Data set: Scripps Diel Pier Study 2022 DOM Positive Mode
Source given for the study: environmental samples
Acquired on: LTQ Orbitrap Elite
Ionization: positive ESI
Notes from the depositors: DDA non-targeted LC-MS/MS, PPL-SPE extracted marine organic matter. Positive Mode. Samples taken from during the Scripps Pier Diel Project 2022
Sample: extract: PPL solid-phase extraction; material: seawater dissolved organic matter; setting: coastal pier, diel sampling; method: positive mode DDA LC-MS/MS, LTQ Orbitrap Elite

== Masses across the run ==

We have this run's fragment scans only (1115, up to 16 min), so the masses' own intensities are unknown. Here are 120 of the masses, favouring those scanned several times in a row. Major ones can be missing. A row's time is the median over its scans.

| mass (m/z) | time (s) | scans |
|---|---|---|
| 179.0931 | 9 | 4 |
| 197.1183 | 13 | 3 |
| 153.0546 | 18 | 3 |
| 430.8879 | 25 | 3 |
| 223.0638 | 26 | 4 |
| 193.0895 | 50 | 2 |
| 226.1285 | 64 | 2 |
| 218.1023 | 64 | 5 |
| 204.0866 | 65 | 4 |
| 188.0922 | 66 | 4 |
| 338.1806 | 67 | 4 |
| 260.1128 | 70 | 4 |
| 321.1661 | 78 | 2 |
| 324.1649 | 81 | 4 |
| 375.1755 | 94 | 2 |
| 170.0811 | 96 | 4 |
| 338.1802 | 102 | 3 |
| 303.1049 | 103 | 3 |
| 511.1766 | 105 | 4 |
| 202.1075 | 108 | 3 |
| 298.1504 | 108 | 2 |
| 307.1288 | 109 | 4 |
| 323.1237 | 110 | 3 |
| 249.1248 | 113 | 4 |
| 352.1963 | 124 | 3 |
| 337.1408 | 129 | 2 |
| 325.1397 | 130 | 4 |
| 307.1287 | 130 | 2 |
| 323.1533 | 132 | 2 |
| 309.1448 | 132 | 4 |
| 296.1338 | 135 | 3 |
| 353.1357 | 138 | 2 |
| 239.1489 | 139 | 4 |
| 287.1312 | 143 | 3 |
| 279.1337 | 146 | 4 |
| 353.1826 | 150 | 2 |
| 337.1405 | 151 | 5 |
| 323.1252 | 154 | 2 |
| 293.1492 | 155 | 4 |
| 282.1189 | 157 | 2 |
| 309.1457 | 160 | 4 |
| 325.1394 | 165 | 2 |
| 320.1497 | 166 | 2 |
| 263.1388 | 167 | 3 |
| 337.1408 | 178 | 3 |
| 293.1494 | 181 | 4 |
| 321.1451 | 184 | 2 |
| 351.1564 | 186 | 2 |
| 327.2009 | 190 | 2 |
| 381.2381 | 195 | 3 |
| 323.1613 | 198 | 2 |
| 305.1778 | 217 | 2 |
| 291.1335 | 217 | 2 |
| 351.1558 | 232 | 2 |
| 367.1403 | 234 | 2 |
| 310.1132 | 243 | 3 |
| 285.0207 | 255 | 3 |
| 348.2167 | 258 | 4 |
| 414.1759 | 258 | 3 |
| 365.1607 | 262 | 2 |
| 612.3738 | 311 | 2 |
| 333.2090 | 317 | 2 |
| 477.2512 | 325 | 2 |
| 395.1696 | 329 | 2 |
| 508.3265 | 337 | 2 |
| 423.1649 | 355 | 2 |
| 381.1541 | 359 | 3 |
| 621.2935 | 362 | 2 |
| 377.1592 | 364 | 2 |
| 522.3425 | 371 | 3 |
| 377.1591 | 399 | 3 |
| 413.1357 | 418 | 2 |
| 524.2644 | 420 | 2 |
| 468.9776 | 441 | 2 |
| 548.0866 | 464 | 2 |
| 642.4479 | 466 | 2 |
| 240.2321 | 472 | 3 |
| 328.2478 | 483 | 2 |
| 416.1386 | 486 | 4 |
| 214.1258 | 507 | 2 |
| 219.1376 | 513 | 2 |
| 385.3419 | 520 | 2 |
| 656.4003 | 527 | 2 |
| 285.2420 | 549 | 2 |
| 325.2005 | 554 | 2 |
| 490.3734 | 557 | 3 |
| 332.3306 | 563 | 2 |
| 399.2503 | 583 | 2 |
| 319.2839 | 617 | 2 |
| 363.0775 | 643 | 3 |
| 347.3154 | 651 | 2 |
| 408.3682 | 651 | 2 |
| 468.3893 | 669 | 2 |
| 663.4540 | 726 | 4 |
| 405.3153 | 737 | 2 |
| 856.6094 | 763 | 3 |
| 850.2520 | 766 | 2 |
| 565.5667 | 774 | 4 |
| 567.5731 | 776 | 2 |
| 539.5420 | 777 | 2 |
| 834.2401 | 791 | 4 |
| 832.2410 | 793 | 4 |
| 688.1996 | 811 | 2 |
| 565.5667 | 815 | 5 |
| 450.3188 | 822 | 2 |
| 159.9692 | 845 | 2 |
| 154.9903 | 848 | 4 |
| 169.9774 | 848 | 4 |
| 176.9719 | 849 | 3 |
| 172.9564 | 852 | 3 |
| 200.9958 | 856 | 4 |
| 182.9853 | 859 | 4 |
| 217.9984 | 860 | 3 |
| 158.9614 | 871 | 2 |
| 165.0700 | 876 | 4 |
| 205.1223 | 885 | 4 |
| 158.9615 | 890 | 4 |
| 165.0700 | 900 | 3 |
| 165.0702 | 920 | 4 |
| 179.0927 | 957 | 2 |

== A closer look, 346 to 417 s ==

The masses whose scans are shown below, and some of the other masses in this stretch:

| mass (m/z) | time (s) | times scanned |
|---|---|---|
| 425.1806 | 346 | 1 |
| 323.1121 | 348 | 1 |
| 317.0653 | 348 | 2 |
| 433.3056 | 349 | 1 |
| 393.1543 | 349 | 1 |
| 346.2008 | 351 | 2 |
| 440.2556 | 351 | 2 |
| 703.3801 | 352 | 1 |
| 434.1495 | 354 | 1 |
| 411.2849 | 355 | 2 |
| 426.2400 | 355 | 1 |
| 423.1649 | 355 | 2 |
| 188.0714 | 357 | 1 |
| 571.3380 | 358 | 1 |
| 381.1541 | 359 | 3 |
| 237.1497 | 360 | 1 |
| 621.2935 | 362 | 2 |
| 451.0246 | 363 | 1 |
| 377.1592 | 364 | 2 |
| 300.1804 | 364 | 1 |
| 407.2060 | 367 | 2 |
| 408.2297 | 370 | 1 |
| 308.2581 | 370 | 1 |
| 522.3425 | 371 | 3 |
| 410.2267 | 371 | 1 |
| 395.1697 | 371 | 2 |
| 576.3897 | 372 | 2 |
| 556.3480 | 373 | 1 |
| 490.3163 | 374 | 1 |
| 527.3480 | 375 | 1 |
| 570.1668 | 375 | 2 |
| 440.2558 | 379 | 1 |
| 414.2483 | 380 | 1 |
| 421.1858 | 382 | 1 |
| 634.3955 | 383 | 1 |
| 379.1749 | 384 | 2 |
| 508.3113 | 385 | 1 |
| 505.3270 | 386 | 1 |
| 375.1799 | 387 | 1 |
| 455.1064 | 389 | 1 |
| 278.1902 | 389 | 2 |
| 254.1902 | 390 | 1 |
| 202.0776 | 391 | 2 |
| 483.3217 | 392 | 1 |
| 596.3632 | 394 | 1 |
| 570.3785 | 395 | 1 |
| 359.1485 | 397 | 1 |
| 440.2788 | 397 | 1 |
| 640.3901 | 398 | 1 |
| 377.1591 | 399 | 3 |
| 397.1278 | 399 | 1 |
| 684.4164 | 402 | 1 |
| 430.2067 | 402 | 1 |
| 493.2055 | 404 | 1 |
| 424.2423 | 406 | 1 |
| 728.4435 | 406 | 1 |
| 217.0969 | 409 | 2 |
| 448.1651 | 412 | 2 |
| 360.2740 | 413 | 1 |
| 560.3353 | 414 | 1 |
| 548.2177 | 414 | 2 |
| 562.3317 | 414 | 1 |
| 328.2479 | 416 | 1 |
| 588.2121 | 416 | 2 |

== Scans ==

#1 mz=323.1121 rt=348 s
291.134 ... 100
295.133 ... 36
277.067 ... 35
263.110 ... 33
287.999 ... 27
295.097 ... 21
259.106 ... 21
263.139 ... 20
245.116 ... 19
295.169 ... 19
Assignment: Best ion formula, uncertain: C16H19O7+. The call may need more than this one scan.

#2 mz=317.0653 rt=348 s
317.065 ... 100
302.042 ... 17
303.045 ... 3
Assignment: The ion is C16H13O7+. (p = 1.00).
Peaks:
  302.042 C15H10O7+•
  317.065 C16H13O7+ precursor

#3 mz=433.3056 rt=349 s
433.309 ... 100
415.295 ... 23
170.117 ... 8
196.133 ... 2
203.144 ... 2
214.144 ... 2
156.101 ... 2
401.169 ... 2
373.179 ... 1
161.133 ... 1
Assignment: Mass differences fit H2O to 415.295. Candidate ion formulas, none certain: C25H41N2O4+ 0.94. If right, neutral C25H40N2O4, [M+H]+. Assuming C25H41N2O4+: assigned product ions: 415.295 C25H39N2O3+, 214.144 C11H20NO3+, 196.133 C11H18NO2+, 170.117 C9H16NO2+, 161.133 C12H17+, 156.101 C8H14NO2+. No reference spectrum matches.

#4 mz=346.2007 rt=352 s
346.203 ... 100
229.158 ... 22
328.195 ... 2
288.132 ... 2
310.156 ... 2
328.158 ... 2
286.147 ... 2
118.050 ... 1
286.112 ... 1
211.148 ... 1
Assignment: Candidate ion formulas, none certain: C20H28NO4+ 0.60. Assuming C20H28NO4+: assigned product ions: 229.158 C16H21O+, 211.148 C16H19+, 118.050 C4H8NO3+. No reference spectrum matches.

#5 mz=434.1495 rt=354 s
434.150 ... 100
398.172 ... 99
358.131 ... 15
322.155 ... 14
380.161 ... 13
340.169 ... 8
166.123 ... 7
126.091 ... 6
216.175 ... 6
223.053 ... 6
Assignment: Best ion formula, uncertain: C20H30Cl2NO5+. (p = 0.51).
Peaks:
  126.091 C7H12NO+
  322.155 C18H25ClNO2+ loss of C2H5ClO3
  358.131 C18H26Cl2NO2+ loss of C2H4O3
  380.161 C20H27ClNO4+
  398.172 C20H29ClNO5+ loss of HCl
  434.150 C20H30Cl2NO5+ precursor

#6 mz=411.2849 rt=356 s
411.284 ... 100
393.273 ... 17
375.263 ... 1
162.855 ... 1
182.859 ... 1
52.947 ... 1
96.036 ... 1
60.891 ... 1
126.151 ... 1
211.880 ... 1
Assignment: Best ion formula, uncertain: C22H39N2O5+. (p = 0.86).
Candidates for C22H38N2O5 [M+H]+, with the chance of each:
  CCC1C2CC(O)CCC2NC2C1CN1C(O)C3COC(O)C(O)(CC)C3CC21 (11%)
  none of these (89%)
Peaks:
  375.263 C22H35N2O3+ loss of 2 H2O
  393.273 C22H37N2O4+ loss of H2O
  411.284 C22H39N2O5+ precursor

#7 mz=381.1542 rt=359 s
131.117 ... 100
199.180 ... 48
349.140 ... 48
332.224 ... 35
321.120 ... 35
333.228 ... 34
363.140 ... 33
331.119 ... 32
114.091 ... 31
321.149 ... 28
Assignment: Low-mass fragments fit 131.117 C6H15N2O+, 114.091 C6H12NO+. No formula scored well. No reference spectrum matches.

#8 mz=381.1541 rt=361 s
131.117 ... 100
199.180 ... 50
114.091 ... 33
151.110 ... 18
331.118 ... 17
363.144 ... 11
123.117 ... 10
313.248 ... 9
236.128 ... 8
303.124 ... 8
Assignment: Mass differences fit H2O to 363.144. Low-mass fragments fit 131.117 C6H15N2O+, 123.117 C9H15+, 114.091 C6H12NO+. No formula scored well. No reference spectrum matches.

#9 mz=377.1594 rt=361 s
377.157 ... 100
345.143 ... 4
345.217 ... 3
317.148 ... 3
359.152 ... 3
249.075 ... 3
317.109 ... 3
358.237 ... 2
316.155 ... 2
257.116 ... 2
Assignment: The ion is C20H25O7+. A better scan would help confirm this.

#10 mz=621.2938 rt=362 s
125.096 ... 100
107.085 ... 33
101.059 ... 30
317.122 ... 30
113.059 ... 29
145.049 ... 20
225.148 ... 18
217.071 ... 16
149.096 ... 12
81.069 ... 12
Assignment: Low-mass fragments fit 149.096 C10H13O+, 145.049 C6H9O4+, 125.096 C8H13O+, 113.059 C6H9O2+, 107.085 C8H11+, 101.059 C5H9O2+, 81.069 C6H9+. No formula scored well. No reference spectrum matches.

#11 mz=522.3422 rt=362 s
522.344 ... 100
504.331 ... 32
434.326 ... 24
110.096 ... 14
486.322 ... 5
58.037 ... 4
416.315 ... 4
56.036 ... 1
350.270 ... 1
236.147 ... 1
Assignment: Mass differences fit H2O to 504.331. Low-mass fragments fit 110.096 C7H12N+. No formula scored well. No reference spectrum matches.

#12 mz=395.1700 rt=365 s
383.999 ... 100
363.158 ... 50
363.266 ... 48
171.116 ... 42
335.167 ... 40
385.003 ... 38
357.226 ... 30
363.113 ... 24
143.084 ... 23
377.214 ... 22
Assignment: Best ion formula, uncertain: C20H27O8+. This ion alone may not settle the call.

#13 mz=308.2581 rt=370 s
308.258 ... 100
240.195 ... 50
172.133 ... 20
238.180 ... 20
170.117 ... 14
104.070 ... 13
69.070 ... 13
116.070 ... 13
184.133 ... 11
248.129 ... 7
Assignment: Best ion formula, uncertain: C19H34NO2+. (p = 0.85).
Peaks:
  69.070 C5H9+
  104.070 C4H10NO2+
  116.070 C5H10NO2+ loss of C14H24
  170.117 C9H16NO2+ loss of C10H18
  172.133 C9H18NO2+ loss of C10H16
  184.133 C10H18NO2+ loss of C9H16
  238.180 C14H24NO2+ loss of C5H10
  240.195 C14H26NO2+ loss of C5H8
  308.258 C19H34NO2+ precursor

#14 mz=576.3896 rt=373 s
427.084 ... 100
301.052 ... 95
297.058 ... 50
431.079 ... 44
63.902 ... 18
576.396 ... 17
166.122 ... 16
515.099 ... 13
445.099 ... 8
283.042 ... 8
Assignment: Best ion formula, uncertain: C33H54NO7+. A better scan would help confirm this.

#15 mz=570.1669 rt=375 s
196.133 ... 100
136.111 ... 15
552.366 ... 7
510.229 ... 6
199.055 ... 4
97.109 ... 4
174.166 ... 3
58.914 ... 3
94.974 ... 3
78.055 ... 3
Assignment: The ion is C21H32NO17+. (p = 0.90). Class: Carboxylic acids and derivatives. A better scan would help confirm this.
Peaks:
  196.133 C11H18NO2+

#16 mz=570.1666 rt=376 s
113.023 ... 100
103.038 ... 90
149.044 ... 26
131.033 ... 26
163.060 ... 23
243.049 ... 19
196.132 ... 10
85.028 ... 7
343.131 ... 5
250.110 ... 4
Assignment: C21H32NO17+; most likely C21H28O17 as [M+NH4]+. No structure assigned. (p = 0.89).
Peaks:
  85.028 C4H5O2+
  103.038 C4H7O3+
  113.023 C5H5O3+
  131.033 C5H7O4+
  149.044 C5H9O5+
  163.060 C6H11O5+
  196.132 C11H18NO2+
  243.049 C10H11O7+

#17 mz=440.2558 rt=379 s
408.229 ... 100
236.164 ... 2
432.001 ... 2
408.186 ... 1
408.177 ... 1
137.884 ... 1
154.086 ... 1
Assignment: Mass differences fit CH4O to 408.229. Candidate ion formulas, none certain: C23H39NO5P+ 0.60. If right, neutral C23H38NO5P, [M+H]+. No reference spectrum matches.

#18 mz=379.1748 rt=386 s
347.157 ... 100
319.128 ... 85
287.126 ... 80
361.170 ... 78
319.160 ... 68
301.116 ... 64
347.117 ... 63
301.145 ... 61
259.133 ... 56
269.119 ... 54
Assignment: C20H27O7+; most likely C20H26O7 as [M+H]+. No structure assigned.

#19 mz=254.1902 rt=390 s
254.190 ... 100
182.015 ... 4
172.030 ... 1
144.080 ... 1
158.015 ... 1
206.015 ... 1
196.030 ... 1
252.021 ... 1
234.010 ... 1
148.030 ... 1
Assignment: Likely calcium adduct ion: CaC12H28N3+. (p = 0.61)

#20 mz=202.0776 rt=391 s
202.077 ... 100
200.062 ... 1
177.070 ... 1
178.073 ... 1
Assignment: Likely calcium adduct ion: CaC10H14N2+. (p = 0.77)

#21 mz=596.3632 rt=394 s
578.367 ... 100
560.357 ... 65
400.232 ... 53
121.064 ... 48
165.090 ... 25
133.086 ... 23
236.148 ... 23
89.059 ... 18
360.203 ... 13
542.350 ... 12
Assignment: The ion is C28H54NO12+. A better scan would help confirm this.

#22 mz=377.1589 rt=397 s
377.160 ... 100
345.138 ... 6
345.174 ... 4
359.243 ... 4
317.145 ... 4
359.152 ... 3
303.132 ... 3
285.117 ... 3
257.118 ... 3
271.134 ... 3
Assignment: Best ion formula, uncertain: C20H25O7+.

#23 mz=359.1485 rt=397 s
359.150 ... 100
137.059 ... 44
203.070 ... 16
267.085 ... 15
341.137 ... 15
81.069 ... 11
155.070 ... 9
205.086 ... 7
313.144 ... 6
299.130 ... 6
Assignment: Mass differences fit H2O to 341.137. Low-mass fragments fit 155.070 C8H11O3+, 81.069 C6H9+. No formula scored well. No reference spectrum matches.

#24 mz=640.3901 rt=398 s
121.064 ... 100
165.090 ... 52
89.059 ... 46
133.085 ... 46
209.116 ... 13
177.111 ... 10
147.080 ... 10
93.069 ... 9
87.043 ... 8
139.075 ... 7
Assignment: Likely OCCOCCOCCOCCOCCOCCOCCOCCOCCOCCOCCOCCOc1ccccc1 (C30H54O13, [M+NH4]+). (p = 0.74).
Candidates for C30H54O13 [M+NH4]+, with the chance of each:
  OCCOCCOCCOCCOCCOCCOCCOCCOCCOCCOCCOCCOc1ccccc1 (74%)
  none of these (26%)
Peaks:
  87.043 C4H7O2+
  89.059 C4H9O2+ (piece *CCOCCO)
  93.069 C7H9+
  121.064 C8H9O+ (piece *CCOc1ccccc1)
  133.085 C6H13O3+ (piece *CCOCCOCCO)
  139.075 C8H11O2+ (piece *OCCOc1ccccc1)
  147.080 C10H11O+
  165.090 C10H13O2+ (piece *CCOCCOc1ccccc1)
  177.111 C8H17O4+ (piece *CCOCCOCCOCCO)
  209.116 C12H17O3+ (piece *CCOCCOCCOc1ccccc1)

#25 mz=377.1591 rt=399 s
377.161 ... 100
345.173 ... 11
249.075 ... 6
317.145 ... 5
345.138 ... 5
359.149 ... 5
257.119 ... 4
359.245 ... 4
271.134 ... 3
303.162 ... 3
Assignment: Mass differences fit H2O to 359.149. No formula scored well. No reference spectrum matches.

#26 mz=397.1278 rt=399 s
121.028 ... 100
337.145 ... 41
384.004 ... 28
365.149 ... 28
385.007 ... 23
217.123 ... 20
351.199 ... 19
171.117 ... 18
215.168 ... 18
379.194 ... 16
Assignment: Best ion formula, uncertain: C22H21O7+.

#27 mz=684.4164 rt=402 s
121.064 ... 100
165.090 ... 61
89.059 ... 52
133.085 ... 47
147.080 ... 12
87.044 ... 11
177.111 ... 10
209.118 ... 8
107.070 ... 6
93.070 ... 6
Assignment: Tentatively OCCOCCOCCOCCOCCOCCOCCOCCOCCOCCOCCOCCOCCOc1ccccc1 (C32H58O14, [M+NH4]+). (p = 0.59).
Candidates for C32H58O14 [M+NH4]+, with the chance of each:
  OCCOCCOCCOCCOCCOCCOCCOCCOCCOCCOCCOCCOCCOc1ccccc1 (59%)
  none of these (41%)
Peaks:
  87.044 C4H7O2+
  89.059 C4H9O2+
  93.070 C7H9+
  107.070 C4H11O3+
  121.064 C8H9O+
  133.085 C6H13O3+
  147.080 C10H11O+
  165.090 C10H13O2+
  177.111 C8H17O4+

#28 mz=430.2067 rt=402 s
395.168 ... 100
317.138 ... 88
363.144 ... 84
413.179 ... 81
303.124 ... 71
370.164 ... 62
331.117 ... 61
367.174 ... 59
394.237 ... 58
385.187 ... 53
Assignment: Best ion formula, uncertain: C20H32NO9+. (p = 0.79).
Peaks:
  317.138 C18H21O5+
  331.117 C18H19O6+
  363.144 C19H23O7+
  367.174 C19H27O7+ loss of CH5NO2
  395.168 C20H27O8+ loss of H2O + NH3
  413.179 C20H29O9+ loss of NH3

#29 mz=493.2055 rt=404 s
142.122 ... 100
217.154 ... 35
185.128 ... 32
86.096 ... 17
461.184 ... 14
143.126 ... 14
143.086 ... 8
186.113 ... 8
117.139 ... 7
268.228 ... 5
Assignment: Low-mass fragments fit 142.122 C8H16NO+, 117.139 C6H17N2+, 86.096 C5H12N+. Often a marker: 86.096 (leucine or isoleucine immonium); isomers are possible. No formula scored well. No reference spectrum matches.

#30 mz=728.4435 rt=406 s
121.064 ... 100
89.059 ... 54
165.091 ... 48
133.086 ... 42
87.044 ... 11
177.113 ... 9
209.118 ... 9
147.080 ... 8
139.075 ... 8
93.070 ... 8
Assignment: Tentatively OCCOCCOCCOCCOCCOCCOCCOCCOCCOCCOCCOCCOCCOCCOc1ccccc1 (C34H62O15, [M+NH4]+). (p = 0.62). Class: Phenol ethers.
Candidates for C34H62O15 [M+NH4]+, with the chance of each:
  OCCOCCOCCOCCOCCOCCOCCOCCOCCOCCOCCOCCOCCOCCOc1ccccc1 (62%)
  none of these (38%)
Peaks:
  87.044 C4H7O2+
  89.059 C4H9O2+
  93.070 C7H9+
  121.064 C8H9O+
  133.086 C6H13O3+
  139.075 C8H11O2+
  147.080 C10H11O+
  165.091 C10H13O2+

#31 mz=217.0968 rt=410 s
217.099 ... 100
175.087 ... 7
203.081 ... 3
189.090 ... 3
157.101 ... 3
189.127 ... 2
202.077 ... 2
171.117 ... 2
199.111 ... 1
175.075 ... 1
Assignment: Mass differences fit C2H2O to 175.087. Candidate ion formulas, none certain: C12H13N2O2+ 0.67. Assuming C12H13N2O2+: assigned ions: 203.081 C11H11N2O2+, 175.087 C10H11N2O+, 175.075 C11H11O2+. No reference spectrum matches.

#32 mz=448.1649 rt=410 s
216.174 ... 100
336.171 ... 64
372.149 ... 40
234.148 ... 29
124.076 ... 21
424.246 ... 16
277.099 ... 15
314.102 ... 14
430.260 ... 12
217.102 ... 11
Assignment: Low-mass fragments fit 124.076 C7H10NO+. No formula scored well. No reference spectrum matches.

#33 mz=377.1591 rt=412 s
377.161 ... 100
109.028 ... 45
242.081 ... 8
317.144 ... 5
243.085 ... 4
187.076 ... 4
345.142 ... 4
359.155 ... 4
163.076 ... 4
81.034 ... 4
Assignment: The ion is C20H25O7+. A better scan would help confirm this. (p = 0.93).
Candidates for C20H24O7 [M+H]+, with the chance of each:
  Diosbulbin A, COC(=O)C1CC(O)CC2C1C1CC3(OC(c4ccoc4)CC23C)C(=O)O1 (8%)
  Diosbulbin F, COC(=O)C1CC(O)CC2C1C(=O)CC1C(=O)OC(c3ccoc3)CC12C (3%)
  none of these (89%)
Peaks:
  81.034 C5H5O+
  109.028 C6H5O2+
  243.085 C11H15O6+ loss of C9H10O
  377.161 C20H25O7+ precursor

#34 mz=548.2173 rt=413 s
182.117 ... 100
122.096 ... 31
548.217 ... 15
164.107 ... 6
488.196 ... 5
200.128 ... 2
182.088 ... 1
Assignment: Candidate ion formulas, none certain: C20H38NO16+ 0.78; C33H30N3O5+ 0.15. Assuming C20H38NO16+: assigned product ions: 488.196 C18H34NO14+, 182.117 C10H16NO2+, 164.107 C10H14NO+, 122.096 C8H12N+. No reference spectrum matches.

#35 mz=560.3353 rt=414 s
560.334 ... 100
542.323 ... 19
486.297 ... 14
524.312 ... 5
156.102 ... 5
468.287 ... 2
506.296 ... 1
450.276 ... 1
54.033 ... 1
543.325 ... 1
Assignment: Mass differences fit H2O to 542.323, 2 H2O to 524.312. Low-mass fragments fit 156.102 C8H14NO2+. Candidate ion formulas, none certain: C28H51NO8P+ 0.50; C33H47NNaO5+ 0.10. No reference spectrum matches.

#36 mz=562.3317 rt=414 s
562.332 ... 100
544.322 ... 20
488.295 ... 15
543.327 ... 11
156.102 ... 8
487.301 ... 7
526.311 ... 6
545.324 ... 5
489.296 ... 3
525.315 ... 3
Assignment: Mass differences fit 2 H2O to 526.311. Low-mass fragments fit 156.102 C8H14NO2+. No formula scored well. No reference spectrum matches.

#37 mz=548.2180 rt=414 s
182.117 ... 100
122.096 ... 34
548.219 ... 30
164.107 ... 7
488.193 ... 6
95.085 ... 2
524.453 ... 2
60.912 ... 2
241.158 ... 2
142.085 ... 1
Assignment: Candidate ion formulas, none certain: C20H38NO16+ 0.77. Assuming C20H38NO16+: fragments: 182.117 C10H16NO2+, 164.107 C10H14NO+, 122.096 C8H12N+. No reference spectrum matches.

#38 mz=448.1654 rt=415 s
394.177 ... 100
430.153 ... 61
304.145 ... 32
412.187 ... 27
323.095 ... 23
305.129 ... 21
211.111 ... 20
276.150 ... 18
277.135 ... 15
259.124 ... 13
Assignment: Mass differences fit H2O to 430.153. No formula scored well. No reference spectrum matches.

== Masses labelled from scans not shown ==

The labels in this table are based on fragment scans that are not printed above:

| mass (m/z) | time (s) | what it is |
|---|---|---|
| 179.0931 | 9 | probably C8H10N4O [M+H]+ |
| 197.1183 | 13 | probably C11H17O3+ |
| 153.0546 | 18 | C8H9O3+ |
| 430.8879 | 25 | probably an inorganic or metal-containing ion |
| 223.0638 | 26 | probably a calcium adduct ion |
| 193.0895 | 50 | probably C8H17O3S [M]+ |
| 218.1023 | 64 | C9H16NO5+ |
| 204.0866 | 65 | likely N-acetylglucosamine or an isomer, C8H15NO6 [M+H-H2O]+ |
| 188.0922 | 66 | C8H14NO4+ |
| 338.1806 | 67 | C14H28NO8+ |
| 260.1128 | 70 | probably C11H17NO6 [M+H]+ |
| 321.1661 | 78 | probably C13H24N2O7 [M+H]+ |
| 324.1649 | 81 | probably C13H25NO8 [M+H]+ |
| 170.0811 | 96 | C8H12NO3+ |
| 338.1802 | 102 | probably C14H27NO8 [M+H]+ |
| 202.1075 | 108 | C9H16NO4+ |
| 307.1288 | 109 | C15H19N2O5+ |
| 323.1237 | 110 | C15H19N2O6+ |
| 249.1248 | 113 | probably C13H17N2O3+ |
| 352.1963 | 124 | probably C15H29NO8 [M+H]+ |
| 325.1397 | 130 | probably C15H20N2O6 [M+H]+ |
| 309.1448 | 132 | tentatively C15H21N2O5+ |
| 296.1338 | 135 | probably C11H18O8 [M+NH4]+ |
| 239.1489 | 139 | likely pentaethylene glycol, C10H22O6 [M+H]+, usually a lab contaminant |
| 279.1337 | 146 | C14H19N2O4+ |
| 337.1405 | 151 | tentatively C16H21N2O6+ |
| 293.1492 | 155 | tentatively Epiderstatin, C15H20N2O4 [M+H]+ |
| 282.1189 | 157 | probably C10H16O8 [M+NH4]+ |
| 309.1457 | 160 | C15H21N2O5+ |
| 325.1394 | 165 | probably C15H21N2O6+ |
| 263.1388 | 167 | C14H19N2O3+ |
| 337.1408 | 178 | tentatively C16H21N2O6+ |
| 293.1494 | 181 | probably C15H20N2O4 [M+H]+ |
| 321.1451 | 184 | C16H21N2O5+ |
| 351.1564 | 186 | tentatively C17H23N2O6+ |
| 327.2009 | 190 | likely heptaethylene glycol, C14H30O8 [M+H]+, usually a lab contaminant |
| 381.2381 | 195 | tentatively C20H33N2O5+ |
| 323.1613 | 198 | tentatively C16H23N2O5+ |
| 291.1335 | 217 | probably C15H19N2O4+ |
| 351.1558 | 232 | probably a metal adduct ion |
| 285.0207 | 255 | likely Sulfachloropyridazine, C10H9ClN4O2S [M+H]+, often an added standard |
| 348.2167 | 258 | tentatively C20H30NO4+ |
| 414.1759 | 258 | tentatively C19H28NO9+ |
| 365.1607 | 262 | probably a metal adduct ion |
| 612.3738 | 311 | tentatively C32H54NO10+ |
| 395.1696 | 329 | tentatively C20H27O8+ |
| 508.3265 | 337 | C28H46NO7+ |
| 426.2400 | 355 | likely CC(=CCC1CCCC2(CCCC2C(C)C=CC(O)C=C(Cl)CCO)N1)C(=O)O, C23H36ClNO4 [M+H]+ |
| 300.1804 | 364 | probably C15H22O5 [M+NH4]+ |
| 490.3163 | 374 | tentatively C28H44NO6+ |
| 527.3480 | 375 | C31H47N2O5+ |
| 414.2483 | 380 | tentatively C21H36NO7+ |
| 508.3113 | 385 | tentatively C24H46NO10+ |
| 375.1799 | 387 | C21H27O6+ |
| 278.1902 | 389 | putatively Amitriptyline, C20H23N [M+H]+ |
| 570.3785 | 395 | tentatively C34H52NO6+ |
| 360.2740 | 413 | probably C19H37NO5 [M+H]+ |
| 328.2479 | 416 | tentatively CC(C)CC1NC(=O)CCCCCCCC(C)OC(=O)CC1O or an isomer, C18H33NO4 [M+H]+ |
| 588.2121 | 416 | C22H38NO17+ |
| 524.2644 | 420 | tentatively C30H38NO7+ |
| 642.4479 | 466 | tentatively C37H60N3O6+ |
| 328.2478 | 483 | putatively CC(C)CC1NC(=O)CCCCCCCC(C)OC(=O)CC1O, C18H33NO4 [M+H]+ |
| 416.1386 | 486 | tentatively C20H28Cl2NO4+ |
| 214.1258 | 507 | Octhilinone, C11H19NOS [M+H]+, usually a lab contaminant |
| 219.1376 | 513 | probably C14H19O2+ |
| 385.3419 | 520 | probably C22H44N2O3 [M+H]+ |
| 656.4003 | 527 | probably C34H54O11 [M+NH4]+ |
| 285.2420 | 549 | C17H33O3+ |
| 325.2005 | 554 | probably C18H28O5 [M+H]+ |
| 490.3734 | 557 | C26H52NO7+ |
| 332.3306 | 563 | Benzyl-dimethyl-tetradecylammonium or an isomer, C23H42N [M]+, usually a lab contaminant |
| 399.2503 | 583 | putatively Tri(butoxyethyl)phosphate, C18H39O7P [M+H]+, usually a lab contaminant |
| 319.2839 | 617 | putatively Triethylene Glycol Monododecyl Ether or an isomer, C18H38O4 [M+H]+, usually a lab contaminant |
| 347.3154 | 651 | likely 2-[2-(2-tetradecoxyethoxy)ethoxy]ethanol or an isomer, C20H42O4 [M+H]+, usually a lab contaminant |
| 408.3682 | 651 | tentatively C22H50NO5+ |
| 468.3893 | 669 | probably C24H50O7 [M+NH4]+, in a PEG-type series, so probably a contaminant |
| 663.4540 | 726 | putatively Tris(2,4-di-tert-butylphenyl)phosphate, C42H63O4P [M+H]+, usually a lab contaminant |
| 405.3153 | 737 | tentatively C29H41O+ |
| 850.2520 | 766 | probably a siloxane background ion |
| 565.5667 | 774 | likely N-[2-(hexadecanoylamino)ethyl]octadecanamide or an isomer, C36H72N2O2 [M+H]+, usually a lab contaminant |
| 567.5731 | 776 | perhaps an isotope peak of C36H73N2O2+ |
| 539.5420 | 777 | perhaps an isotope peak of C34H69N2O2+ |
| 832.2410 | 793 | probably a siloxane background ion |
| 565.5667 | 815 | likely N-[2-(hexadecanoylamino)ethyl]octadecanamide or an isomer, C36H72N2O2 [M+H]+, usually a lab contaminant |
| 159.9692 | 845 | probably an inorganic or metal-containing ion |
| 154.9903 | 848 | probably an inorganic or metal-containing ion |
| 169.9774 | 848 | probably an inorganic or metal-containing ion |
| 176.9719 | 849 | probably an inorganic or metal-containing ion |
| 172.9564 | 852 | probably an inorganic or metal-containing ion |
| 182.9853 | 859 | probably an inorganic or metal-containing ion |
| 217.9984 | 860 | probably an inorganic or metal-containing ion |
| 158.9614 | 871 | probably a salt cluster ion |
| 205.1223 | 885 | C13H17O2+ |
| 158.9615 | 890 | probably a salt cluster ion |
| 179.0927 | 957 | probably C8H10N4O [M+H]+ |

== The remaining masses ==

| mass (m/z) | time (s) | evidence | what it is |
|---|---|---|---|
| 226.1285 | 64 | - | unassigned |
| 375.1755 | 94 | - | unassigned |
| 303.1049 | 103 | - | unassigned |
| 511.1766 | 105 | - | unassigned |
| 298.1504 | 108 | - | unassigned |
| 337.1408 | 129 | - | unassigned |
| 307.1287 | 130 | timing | probably [M+H-H2O]+ of the molecule that gives 325.1397 (C15H20N2O6) |
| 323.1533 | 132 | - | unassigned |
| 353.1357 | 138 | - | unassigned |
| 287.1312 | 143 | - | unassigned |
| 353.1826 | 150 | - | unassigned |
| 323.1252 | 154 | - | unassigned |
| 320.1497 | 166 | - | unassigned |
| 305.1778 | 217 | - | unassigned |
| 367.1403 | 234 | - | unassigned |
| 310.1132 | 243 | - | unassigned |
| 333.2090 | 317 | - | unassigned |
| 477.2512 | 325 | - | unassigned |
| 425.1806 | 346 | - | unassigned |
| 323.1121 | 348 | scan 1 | tentatively C16H19O7+ |
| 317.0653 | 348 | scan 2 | C16H13O7+ |
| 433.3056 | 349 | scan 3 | unassigned |
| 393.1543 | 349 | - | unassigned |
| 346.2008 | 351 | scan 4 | unassigned |
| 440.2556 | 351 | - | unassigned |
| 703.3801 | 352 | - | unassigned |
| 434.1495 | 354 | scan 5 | tentatively C20H30Cl2NO5+ |
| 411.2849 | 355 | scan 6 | tentatively C22H39N2O5+ |
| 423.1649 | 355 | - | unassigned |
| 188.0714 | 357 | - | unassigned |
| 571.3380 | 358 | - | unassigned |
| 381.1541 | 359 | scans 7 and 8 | unassigned |
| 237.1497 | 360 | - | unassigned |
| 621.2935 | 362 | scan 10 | unassigned |
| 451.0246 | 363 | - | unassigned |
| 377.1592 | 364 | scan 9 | probably C20H25O7+ |
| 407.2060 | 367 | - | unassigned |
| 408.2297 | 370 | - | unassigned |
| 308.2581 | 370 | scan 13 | tentatively C19H34NO2+ |
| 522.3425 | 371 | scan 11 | unassigned |
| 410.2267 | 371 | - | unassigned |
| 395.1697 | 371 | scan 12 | tentatively C20H27O8+ |
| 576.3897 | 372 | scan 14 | tentatively C33H54NO7+ |
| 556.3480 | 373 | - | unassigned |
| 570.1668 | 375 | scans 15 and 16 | probably C21H28O17 [M+NH4]+ |
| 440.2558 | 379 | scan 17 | unassigned |
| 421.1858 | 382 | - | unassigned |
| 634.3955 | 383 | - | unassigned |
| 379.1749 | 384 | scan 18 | probably C20H26O7 [M+H]+ |
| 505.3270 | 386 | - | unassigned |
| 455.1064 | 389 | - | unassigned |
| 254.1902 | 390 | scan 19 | probably a calcium adduct ion |
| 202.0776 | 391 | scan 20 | probably a calcium adduct ion |
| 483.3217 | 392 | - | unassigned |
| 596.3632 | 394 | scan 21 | probably C28H54NO12+ |
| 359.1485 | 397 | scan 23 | unassigned |
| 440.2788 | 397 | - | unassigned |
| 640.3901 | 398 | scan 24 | likely OCCOCCOCCOCCOCCOCCOCCOCCOCCOCCOCCOCCOc1ccccc1, C30H54O13 [M+NH4]+, usually a lab contaminant |
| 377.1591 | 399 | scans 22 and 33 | tentatively C20H25O7+ |
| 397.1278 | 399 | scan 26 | tentatively C22H21O7+ |
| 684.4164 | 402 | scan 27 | tentatively OCCOCCOCCOCCOCCOCCOCCOCCOCCOCCOCCOCCOCCOc1ccccc1, C32H58O14 [M+NH4]+, usually a lab contaminant |
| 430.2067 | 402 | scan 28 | tentatively C20H32NO9+ |
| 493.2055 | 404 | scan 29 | unassigned |
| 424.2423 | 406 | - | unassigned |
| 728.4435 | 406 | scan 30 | tentatively OCCOCCOCCOCCOCCOCCOCCOCCOCCOCCOCCOCCOCCOCCOc1ccccc1, C34H62O15 [M+NH4]+, usually a lab contaminant |
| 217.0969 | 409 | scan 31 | unassigned |
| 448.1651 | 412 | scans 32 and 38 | unassigned |
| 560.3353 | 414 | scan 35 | unassigned |
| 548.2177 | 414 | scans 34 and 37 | unassigned |
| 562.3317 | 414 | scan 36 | unassigned |
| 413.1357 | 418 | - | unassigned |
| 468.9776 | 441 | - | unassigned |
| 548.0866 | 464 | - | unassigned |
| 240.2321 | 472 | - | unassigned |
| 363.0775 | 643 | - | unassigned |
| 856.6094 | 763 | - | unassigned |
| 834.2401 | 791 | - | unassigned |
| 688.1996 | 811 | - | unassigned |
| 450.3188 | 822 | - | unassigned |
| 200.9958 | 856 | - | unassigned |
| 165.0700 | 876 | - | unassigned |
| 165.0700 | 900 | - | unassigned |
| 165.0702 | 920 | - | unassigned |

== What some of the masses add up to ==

- At 130 s, 2 masses probably come from one molecule, C15H20N2O6: 325.1397 [M+H]+ and 307.1287 [M+H-H2O]+.